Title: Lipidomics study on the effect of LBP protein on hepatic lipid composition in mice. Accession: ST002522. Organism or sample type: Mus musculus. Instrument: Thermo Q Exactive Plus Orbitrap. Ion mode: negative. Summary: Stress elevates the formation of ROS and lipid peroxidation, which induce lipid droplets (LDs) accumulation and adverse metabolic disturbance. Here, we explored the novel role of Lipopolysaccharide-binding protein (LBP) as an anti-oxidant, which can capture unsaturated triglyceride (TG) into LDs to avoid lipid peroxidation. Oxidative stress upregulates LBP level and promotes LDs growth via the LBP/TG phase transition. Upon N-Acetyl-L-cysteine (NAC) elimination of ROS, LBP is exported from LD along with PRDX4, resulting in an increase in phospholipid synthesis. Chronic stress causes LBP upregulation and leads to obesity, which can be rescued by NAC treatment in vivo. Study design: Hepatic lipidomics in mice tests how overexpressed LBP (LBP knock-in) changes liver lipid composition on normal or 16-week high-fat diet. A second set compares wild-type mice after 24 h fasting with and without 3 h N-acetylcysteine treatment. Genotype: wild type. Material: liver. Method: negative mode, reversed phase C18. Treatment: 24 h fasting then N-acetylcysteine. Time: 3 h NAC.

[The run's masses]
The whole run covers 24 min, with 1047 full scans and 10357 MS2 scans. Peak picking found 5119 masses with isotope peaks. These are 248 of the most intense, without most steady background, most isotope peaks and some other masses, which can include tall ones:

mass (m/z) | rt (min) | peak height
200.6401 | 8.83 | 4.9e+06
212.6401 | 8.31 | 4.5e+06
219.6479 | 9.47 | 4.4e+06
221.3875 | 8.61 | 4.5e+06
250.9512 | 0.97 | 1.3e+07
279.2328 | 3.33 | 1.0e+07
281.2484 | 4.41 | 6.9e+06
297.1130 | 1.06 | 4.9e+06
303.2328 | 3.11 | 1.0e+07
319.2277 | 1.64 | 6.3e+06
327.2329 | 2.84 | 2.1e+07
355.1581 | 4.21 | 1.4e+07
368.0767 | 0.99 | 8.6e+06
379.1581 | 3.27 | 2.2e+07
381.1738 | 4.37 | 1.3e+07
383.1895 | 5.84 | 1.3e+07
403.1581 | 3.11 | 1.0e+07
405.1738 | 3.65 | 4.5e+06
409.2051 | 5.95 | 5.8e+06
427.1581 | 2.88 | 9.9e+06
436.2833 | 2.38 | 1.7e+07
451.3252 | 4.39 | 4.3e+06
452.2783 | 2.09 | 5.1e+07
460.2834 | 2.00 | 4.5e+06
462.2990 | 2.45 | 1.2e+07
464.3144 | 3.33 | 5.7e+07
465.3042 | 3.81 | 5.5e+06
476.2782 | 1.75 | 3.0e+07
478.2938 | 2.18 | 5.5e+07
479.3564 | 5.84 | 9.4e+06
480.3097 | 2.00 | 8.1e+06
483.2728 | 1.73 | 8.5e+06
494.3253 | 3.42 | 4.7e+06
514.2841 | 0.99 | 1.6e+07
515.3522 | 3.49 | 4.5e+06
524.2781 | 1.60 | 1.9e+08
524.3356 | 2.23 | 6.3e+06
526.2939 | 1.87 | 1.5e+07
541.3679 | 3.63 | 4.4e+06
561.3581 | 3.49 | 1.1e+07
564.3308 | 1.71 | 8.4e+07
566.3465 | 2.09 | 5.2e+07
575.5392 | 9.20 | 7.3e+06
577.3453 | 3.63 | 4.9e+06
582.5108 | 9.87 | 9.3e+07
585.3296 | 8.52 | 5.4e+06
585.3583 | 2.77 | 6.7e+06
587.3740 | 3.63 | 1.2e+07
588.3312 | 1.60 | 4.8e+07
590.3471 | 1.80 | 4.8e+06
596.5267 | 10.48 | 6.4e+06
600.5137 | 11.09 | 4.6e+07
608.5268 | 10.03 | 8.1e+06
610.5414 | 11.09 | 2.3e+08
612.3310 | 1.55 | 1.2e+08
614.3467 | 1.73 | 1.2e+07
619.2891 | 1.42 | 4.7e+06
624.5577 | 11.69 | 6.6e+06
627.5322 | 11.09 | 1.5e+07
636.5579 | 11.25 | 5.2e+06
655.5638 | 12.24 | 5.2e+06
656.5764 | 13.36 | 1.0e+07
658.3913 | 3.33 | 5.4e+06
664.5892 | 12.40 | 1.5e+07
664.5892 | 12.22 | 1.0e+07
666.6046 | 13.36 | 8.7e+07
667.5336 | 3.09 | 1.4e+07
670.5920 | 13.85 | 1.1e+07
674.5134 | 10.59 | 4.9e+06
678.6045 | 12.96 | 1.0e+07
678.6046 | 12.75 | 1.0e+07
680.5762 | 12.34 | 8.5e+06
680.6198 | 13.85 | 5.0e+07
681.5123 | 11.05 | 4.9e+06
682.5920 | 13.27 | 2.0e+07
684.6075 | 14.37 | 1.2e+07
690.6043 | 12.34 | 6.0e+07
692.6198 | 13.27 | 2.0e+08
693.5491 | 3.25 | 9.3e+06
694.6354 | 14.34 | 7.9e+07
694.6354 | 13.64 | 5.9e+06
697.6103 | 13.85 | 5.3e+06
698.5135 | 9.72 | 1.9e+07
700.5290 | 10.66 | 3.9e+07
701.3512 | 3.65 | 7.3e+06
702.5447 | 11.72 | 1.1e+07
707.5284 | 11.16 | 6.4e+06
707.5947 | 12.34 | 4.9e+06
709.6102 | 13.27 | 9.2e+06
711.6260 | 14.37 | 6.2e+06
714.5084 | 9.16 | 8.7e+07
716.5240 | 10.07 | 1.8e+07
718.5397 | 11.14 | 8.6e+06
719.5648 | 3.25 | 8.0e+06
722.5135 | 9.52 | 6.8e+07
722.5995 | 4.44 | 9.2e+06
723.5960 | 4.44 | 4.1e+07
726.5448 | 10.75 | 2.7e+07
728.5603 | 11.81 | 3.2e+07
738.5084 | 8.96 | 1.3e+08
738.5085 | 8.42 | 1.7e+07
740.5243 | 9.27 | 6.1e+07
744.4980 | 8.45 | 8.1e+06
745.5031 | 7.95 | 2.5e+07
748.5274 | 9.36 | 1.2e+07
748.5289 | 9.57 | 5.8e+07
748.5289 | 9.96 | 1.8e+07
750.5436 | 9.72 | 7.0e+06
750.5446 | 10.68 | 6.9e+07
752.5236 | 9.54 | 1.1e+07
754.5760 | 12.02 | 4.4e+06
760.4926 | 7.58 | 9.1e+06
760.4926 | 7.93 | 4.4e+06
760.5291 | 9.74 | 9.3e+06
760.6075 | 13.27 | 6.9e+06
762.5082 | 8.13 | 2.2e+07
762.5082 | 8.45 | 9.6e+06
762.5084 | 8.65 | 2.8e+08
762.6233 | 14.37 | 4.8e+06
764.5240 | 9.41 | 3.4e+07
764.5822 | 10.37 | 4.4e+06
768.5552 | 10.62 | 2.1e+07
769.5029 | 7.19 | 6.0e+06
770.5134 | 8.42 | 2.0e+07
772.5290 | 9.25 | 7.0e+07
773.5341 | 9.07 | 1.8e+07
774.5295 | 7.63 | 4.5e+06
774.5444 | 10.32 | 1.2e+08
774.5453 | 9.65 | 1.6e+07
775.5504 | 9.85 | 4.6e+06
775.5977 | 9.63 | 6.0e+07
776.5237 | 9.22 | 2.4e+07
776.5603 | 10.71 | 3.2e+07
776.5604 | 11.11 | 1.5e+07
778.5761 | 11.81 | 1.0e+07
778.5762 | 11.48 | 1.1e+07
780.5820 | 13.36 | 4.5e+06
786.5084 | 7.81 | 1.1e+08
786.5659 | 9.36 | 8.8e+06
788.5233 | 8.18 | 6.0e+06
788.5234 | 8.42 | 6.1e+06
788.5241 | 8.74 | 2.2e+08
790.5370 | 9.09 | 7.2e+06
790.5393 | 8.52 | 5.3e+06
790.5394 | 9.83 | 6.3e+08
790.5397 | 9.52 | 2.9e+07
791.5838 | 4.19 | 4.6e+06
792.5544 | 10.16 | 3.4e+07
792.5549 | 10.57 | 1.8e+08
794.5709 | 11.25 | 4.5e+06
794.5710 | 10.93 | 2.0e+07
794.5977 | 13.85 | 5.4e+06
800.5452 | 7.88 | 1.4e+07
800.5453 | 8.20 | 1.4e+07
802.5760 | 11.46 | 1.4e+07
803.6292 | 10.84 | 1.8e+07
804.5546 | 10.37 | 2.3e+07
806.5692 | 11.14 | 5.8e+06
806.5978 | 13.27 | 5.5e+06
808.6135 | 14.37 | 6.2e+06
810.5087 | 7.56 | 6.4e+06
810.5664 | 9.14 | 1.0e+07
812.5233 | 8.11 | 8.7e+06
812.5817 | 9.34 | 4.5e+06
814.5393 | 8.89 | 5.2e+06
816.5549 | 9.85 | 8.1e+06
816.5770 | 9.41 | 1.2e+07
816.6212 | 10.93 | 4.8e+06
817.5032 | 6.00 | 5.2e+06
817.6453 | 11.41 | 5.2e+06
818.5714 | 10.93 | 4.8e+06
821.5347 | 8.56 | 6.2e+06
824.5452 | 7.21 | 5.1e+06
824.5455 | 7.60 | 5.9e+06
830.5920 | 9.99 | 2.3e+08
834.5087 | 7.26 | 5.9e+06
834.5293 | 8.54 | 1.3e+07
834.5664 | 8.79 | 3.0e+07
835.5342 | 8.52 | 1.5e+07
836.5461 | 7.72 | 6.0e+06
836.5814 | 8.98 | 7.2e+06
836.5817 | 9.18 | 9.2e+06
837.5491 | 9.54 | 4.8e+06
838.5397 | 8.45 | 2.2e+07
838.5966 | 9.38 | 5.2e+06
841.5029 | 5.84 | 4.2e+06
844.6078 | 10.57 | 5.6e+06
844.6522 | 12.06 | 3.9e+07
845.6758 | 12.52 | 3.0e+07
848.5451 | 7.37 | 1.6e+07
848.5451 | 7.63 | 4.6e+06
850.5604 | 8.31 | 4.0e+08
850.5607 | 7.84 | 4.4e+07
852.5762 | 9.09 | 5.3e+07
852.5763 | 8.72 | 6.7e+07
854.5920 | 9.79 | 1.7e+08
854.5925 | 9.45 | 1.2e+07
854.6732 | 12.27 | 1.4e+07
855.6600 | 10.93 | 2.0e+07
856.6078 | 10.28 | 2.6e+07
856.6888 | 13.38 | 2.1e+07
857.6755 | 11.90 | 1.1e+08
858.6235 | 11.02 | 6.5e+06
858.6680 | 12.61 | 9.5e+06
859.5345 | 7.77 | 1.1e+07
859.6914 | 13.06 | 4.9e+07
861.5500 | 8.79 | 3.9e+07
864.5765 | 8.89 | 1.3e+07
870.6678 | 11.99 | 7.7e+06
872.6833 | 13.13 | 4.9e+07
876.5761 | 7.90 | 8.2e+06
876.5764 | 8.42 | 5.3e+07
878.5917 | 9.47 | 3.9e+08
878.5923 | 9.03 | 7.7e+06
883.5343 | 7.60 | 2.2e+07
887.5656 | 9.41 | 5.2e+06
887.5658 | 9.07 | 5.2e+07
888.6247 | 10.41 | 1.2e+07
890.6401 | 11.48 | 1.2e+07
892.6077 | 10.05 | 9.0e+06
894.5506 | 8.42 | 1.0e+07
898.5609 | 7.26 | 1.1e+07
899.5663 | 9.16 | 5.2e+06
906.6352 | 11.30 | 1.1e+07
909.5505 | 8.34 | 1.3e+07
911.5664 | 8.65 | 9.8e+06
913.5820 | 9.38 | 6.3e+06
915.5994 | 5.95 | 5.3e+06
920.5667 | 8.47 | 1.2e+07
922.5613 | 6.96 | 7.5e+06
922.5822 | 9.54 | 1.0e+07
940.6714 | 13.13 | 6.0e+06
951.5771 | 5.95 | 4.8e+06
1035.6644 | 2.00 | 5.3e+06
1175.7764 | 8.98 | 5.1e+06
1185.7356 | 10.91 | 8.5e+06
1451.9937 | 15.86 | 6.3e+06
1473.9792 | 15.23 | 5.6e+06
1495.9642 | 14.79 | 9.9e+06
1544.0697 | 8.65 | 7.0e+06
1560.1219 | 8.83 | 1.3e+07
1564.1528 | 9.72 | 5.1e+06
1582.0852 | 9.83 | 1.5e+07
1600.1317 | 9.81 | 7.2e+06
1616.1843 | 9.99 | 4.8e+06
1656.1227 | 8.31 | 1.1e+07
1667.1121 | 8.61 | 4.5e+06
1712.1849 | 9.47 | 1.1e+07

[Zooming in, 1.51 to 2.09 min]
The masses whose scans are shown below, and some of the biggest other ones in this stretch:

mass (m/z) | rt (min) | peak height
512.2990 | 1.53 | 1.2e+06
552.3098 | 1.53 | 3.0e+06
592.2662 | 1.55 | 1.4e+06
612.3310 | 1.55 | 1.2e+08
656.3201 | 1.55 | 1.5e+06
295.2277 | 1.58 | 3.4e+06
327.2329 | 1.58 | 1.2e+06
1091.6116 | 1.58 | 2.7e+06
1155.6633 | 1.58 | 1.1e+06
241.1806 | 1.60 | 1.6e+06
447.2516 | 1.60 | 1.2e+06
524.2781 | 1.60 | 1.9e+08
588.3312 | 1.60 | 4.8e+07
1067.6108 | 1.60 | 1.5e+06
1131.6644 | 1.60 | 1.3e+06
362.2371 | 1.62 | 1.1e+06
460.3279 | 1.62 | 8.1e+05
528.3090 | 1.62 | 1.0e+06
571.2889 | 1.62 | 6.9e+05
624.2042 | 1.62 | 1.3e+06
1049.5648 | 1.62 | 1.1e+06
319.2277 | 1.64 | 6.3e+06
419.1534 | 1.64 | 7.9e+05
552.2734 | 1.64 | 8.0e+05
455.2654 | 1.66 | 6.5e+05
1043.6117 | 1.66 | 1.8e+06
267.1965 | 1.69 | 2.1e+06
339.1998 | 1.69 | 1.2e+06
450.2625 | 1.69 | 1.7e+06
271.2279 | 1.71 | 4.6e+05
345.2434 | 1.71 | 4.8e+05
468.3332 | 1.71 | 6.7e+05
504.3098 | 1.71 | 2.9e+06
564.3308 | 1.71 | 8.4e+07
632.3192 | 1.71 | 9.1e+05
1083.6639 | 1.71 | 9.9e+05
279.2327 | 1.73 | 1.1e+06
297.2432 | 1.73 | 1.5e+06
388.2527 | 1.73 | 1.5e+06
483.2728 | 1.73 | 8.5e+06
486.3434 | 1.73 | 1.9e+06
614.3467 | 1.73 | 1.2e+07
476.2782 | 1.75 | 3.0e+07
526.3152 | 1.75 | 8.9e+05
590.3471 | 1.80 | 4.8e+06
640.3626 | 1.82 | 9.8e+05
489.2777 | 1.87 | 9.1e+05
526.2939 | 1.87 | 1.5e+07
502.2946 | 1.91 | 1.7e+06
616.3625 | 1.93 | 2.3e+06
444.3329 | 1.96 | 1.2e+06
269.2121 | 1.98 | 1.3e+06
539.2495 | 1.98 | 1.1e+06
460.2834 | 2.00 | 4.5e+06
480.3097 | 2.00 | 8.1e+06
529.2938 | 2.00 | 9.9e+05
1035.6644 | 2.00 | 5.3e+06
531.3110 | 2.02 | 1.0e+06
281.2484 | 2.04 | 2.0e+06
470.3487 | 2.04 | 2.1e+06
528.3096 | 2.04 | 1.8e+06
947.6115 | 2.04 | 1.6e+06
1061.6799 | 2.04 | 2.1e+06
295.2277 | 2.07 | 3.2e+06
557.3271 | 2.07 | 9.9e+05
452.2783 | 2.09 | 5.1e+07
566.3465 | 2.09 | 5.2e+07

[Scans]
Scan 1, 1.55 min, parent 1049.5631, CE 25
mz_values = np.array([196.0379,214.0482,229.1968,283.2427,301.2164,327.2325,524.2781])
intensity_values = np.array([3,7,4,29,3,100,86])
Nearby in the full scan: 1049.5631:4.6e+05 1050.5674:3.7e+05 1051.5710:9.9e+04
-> Assigned ions: 229.1968 C17H25-, 214.0482 C5H13NO6P-. Best ion formula, uncertain: C54H87N2O14P2-. Likely class: Glycerophospholipids.

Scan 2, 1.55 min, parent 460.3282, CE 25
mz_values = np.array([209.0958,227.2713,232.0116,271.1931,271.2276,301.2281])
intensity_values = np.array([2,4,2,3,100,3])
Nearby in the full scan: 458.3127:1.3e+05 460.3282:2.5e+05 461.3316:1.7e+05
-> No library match. No formula scored well.

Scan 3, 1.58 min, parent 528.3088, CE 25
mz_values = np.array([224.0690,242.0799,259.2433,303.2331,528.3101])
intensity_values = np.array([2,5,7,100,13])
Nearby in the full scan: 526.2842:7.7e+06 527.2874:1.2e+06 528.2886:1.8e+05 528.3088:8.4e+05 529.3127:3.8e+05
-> C27H47NO7P-; most likely C27H48NO7P as [M-H]-. No structure assigned.

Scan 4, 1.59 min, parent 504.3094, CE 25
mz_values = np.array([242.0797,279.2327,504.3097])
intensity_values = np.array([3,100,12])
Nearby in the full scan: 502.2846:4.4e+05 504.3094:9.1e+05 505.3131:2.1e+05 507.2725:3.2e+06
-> C25H47NO7P-; most likely C25H48NO7P as [M-H]-. No structure assigned.
Possible structures for C25H48NO7P [M-H]- (probability): CCCCCC=CCC=CCCCCCCCC(=O)OCC(O)COP(=O)(O)OCCN(C)C (in silico): 13%; CCCCCC=CCC=CCCCCCCCC(=O)OC(CO)COP(=O)(O)OCCN(C)C: 13%; other: 74%

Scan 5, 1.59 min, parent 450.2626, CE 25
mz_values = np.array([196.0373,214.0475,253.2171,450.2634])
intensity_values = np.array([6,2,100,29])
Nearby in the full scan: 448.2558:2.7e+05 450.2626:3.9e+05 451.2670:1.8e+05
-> lysophosphatidylethanolamine; LPE 16:1; C21H42NO7P; [M-H]-. The chain is known only by its carbons and double bonds.

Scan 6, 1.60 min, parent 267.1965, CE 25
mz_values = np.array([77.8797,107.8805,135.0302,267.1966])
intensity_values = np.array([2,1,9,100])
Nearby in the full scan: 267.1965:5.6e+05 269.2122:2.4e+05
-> Best ion formula, uncertain: C16H27O3-.

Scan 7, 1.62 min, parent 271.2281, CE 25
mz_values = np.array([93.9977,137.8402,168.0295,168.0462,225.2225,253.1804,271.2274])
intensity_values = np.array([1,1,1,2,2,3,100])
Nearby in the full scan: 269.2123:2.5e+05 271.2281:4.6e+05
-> Best ion formula, uncertain: C16H31O3-.

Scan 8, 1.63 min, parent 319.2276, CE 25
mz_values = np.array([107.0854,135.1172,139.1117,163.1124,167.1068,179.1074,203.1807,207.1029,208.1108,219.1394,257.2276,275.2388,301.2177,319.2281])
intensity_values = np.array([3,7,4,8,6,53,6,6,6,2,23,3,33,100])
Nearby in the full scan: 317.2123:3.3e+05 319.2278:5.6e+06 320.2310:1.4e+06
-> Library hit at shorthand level: FA 20:4;O | C20H32O3 | [M-H]-. The places of the oxygens and of any double bond are not determined.

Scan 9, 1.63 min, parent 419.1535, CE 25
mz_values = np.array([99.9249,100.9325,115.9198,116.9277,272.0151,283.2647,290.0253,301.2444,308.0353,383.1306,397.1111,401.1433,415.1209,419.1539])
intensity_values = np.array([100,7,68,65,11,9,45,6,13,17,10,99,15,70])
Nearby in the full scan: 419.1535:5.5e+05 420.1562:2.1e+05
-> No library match. No formula scored well. Mass differences fit H2O to 401.1433, 2 H2O to 383.1306.

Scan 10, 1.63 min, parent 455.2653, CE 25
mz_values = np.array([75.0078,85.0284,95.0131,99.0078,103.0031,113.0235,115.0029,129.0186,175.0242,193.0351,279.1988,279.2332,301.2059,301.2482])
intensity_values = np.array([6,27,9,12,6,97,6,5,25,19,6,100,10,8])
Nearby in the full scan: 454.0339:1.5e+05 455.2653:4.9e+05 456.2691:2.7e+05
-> The ion is C24H39O8-.

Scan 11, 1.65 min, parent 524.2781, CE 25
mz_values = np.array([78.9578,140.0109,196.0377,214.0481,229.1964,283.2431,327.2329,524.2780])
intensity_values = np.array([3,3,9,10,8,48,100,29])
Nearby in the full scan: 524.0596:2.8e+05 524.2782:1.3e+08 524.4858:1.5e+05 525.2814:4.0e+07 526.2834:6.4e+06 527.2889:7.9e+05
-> Level 3: LPE 22:6 | C27H44NO7P | [M-H]-.

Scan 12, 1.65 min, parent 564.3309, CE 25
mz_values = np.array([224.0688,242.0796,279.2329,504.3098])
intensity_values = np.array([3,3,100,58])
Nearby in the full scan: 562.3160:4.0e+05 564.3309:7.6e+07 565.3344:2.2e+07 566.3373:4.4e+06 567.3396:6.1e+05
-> C27H51NO9P-; most likely C26H50NO7P as [M+HCOO]-. No structure assigned.

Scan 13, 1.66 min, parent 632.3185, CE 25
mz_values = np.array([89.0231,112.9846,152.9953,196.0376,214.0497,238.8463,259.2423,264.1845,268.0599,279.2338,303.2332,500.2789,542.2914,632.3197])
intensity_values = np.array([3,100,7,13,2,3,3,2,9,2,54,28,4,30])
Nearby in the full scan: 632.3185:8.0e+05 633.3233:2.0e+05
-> Elutes with scan 12, and the two masses fit one molecule, C26H50NO7P, as [M+HCOO]- there and [M+HCOO+HCOONa]- here. The ion is then C28H52NNaO11P-.

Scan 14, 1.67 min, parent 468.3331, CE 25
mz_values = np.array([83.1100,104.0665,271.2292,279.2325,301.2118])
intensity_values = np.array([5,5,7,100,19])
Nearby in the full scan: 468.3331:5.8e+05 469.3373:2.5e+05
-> Probably CAR 18:2, C25H45NO4, as [M+HCOO]-.

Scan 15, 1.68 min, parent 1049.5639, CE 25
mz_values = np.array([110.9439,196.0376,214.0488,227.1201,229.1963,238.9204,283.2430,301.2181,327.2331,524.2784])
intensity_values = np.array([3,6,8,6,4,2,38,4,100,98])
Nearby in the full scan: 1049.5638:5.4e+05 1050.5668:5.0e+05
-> Elutes with scan 11, and together they fit one molecule, C27H44NO7P, as [M-H]- there and [2M-H]- here. So this ion is probably C54H87N2O14P2-.

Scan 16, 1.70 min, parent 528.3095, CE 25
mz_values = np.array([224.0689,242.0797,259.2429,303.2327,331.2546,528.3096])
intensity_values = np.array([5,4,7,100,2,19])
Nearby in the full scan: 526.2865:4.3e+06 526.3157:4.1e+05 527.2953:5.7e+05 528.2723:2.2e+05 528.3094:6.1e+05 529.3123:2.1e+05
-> C27H47NO7P-; most likely C27H48NO7P as [M-H]-. No structure assigned. Likely class: Glycerophospholipids.

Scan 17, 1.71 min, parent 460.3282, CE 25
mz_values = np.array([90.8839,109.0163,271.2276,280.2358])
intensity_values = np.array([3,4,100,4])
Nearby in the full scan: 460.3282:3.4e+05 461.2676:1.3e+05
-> C24H46NO7-; most likely C23H45NO5 as [M+HCOO]-. No structure assigned.

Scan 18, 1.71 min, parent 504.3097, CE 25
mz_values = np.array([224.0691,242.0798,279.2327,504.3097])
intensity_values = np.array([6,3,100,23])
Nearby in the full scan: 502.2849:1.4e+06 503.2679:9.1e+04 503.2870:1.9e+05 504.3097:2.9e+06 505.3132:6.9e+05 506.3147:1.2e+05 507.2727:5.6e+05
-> Elutes with scan 12, which has this ion among its fragments, so it may be a piece formed before the scan. Without that clue: C25H47NO7P-; most likely C25H48NO7P as [M-H]-. No structure assigned.
Possible structures for C25H48NO7P [M-H]- (probability): CCCCCC=CCC=CCCCCCCCC(=O)OCC(O)COP(=O)(O)OCCN(C)C (in silico): 13%; CCCCCC=CCC=CCCCCCCCC(=O)OC(CO)COP(=O)(O)OCCN(C)C: 13%; other: 74%

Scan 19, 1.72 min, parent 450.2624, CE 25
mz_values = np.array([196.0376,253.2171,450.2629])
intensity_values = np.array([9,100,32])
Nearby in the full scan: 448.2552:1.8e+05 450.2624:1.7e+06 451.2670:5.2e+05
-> A weak lead: LPE 16:1, C21H42NO7P, [M-H]-.

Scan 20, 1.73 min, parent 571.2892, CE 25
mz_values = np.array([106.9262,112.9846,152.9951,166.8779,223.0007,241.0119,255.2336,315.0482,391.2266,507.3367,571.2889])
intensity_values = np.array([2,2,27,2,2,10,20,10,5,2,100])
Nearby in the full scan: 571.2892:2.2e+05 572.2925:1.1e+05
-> Fragments are those of a lysophosphatidylinositol. Mass fits LPI 16:0, C25H49O12P, as [M-H]-. Branching and the place of the chain on the backbone are not determined.

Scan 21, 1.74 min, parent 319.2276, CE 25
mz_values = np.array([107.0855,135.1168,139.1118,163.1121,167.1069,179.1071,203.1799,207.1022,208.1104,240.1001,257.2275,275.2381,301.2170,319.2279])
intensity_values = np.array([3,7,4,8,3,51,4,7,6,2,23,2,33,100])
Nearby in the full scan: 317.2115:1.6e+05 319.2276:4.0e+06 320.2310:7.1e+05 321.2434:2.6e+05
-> FA 20:4;O, C20H32O3, [M-H]- (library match). Only the carbons, unsaturation and extra oxygens of the chain are known.

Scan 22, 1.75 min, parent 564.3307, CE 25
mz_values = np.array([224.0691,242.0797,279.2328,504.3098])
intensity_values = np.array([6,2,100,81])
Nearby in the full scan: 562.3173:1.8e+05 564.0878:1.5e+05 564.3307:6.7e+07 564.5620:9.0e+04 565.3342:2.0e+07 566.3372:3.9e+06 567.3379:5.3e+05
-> LPC 18:2, C26H50NO7P, [M+HCOO]-; lysophosphatidylcholine by its class-specific fragments. The chain is known only by its carbons and double bonds.

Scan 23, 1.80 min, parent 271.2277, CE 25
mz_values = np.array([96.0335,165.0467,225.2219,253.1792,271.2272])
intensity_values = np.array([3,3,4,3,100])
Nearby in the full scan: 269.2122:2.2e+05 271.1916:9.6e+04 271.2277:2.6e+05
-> Best ion formula, uncertain: C16H31O3-.

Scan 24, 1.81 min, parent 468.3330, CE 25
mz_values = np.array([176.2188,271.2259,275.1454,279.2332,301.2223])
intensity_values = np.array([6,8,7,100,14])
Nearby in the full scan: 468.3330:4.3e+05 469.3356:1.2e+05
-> Best ion formula, uncertain: C26H46NO6-.

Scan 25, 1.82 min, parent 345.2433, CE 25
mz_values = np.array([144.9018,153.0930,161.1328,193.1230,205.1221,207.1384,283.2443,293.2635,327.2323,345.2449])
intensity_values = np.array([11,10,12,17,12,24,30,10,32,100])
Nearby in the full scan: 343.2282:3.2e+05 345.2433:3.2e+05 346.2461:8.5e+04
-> Assigned ions: 327.2323 C22H31O2-, 207.1384 C13H19O2-, 193.1230 C12H17O2-, 161.1328 C12H17-. A weak lead: FA 22:5;O, C22H34O3, [M-H]-.

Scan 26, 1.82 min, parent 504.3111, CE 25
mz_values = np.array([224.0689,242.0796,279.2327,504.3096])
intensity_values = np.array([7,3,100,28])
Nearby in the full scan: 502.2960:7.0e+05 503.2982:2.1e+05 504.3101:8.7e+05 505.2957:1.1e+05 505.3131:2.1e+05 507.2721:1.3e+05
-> Appears at about the same time as scan 22, whose fragments include this mass, so it may be a piece broken off in the ion source. Without that clue: C25H47NO7P-; most likely C25H48NO7P as [M-H]-. No structure assigned. Likely class: Glycerophospholipids.
Possible structures for C25H48NO7P [M-H]- (probability): CCCCCC=CCC=CCCCCCCCC(=O)OCC(O)COP(=O)(O)OCCN(C)C (in silico): 13%; CCCCCC=CCC=CCCCCCCCC(=O)OC(CO)COP(=O)(O)OCCN(C)C: 13%; other: 74%

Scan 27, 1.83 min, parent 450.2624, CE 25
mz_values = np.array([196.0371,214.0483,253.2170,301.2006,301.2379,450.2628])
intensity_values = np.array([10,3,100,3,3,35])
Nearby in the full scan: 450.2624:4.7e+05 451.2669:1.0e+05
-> Fragments are those of a lysophosphatidylethanolamine. Mass fits LPE 16:1, C21H42NO7P, as [M-H]-.

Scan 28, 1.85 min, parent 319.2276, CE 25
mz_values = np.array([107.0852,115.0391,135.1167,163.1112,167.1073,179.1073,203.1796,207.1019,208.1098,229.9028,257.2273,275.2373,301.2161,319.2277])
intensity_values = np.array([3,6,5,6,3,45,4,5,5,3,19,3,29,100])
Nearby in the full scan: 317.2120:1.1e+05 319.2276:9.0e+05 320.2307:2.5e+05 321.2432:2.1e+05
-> [M-H]- of FA 20:4;O, C20H32O3; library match, given at the level the spectrum supports.

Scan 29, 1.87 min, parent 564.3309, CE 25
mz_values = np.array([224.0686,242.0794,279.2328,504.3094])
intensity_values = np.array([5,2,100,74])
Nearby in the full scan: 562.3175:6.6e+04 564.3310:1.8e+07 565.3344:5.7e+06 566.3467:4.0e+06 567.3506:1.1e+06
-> lysophosphatidylcholine; LPC 18:2; C26H50NO7P; [M+HCOO]-.

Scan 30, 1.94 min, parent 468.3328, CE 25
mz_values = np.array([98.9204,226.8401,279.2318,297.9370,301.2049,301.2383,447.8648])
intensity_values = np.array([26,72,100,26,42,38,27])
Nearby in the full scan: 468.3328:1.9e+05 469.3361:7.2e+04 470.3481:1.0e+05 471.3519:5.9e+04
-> Best ion formula, uncertain: C26H46NO6-. This scan alone may not settle the call.

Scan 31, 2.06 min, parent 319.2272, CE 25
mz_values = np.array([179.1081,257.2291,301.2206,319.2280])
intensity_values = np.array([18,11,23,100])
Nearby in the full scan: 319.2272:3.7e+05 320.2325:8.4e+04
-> The ion is C20H31O3-.

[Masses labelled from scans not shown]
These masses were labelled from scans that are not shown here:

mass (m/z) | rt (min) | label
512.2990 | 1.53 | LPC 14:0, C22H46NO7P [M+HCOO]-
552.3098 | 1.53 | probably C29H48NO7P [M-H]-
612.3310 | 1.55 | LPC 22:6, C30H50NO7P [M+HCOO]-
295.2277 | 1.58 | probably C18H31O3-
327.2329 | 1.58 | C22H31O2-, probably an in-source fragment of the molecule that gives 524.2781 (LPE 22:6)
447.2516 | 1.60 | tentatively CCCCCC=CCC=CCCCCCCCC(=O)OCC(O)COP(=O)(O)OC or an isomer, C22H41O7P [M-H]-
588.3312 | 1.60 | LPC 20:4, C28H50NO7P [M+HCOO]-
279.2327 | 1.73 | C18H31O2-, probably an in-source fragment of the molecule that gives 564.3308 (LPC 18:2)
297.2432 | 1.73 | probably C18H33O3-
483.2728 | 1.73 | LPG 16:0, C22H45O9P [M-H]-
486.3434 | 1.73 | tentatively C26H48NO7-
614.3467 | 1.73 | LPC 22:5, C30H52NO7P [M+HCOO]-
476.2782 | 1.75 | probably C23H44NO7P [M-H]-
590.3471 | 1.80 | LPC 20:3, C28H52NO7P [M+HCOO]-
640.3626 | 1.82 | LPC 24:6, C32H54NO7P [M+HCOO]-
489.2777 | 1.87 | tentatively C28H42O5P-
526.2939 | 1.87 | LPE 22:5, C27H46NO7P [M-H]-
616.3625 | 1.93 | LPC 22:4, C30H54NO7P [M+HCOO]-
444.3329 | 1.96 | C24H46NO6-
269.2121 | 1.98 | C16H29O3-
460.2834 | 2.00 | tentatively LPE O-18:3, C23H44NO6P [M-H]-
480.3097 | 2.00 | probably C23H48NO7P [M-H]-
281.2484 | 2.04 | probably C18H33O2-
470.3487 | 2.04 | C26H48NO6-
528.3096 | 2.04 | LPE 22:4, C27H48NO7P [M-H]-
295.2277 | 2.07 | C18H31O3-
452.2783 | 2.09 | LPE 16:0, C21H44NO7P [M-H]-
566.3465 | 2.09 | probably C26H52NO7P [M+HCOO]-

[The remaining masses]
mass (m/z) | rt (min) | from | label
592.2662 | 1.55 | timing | probably [M-H+HCOONa]- of the molecule that gives 524.2781 (LPE 22:6)
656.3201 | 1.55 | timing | probably [M+HCOO+HCOONa]- of the molecule that gives 588.3312 (LPC 20:4)
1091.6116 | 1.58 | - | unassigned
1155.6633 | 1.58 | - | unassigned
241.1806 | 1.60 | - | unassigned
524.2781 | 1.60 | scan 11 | LPE 22:6, C27H44NO7P [M-H]-
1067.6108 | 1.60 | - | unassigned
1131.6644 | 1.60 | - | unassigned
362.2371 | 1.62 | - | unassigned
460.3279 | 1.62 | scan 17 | probably C23H45NO5 [M+HCOO]-
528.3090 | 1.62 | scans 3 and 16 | probably C27H48NO7P [M-H]-
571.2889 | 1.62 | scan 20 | LPI 16:0, C25H49O12P [M-H]-
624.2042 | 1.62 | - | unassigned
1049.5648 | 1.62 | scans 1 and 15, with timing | probably [2M-H]- of the molecule that gives 524.2781 (LPE 22:6)
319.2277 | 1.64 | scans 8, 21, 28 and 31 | putatively FA 20:4;O, C20H32O3 [M-H]-
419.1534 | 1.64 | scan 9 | unassigned
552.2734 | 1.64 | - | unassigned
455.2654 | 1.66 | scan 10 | C24H39O8-
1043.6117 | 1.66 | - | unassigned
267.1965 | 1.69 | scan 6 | tentatively C16H27O3-
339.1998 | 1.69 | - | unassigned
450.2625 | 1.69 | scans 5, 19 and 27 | LPE 16:1, C21H42NO7P [M-H]-
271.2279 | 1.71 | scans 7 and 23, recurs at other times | tentatively C16H31O3- (perhaps background, or a peak's tail)
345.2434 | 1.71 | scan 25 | tentatively FA 22:5;O, C22H34O3 [M-H]-
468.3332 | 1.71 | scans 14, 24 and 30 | likely CAR 18:2, C25H45NO4 [M+HCOO]-
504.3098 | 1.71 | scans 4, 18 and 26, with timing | C25H47NO7P-, probably an in-source fragment of the molecule that gives 564.3308 (LPC 18:2)
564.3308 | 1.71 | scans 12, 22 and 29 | LPC 18:2, C26H50NO7P [M+HCOO]-
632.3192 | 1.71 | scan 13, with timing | probably [M+HCOO+HCOONa]- of the molecule that gives 564.3308 (LPC 18:2)
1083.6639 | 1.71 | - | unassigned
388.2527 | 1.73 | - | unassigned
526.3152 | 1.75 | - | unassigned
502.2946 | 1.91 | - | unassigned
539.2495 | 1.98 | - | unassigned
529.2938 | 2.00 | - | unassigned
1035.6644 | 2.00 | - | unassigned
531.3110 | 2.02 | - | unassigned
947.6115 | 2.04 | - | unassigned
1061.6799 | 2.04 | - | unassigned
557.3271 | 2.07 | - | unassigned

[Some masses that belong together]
- At 1.60 min, 4 masses probably come from one molecule, LPE 22:6 (C27H44NO7P): 524.2781 [M-H]-, 592.2662 [M-H+HCOONa]-, 1049.5648 [2M-H]- and 327.2329 fragment.
- At 1.60 min, 2 masses probably come from one molecule, LPC 20:4 (C28H50NO7P): 588.3312 [M+HCOO]- and 656.3201 [M+HCOO+HCOONa]-.
- At 1.71 min, 4 masses probably come from one molecule, LPC 18:2 (C26H50NO7P): 564.3308 [M+HCOO]-, 632.3192 [M+HCOO+HCOONa]-, 279.2327 fragment and 504.3098 fragment.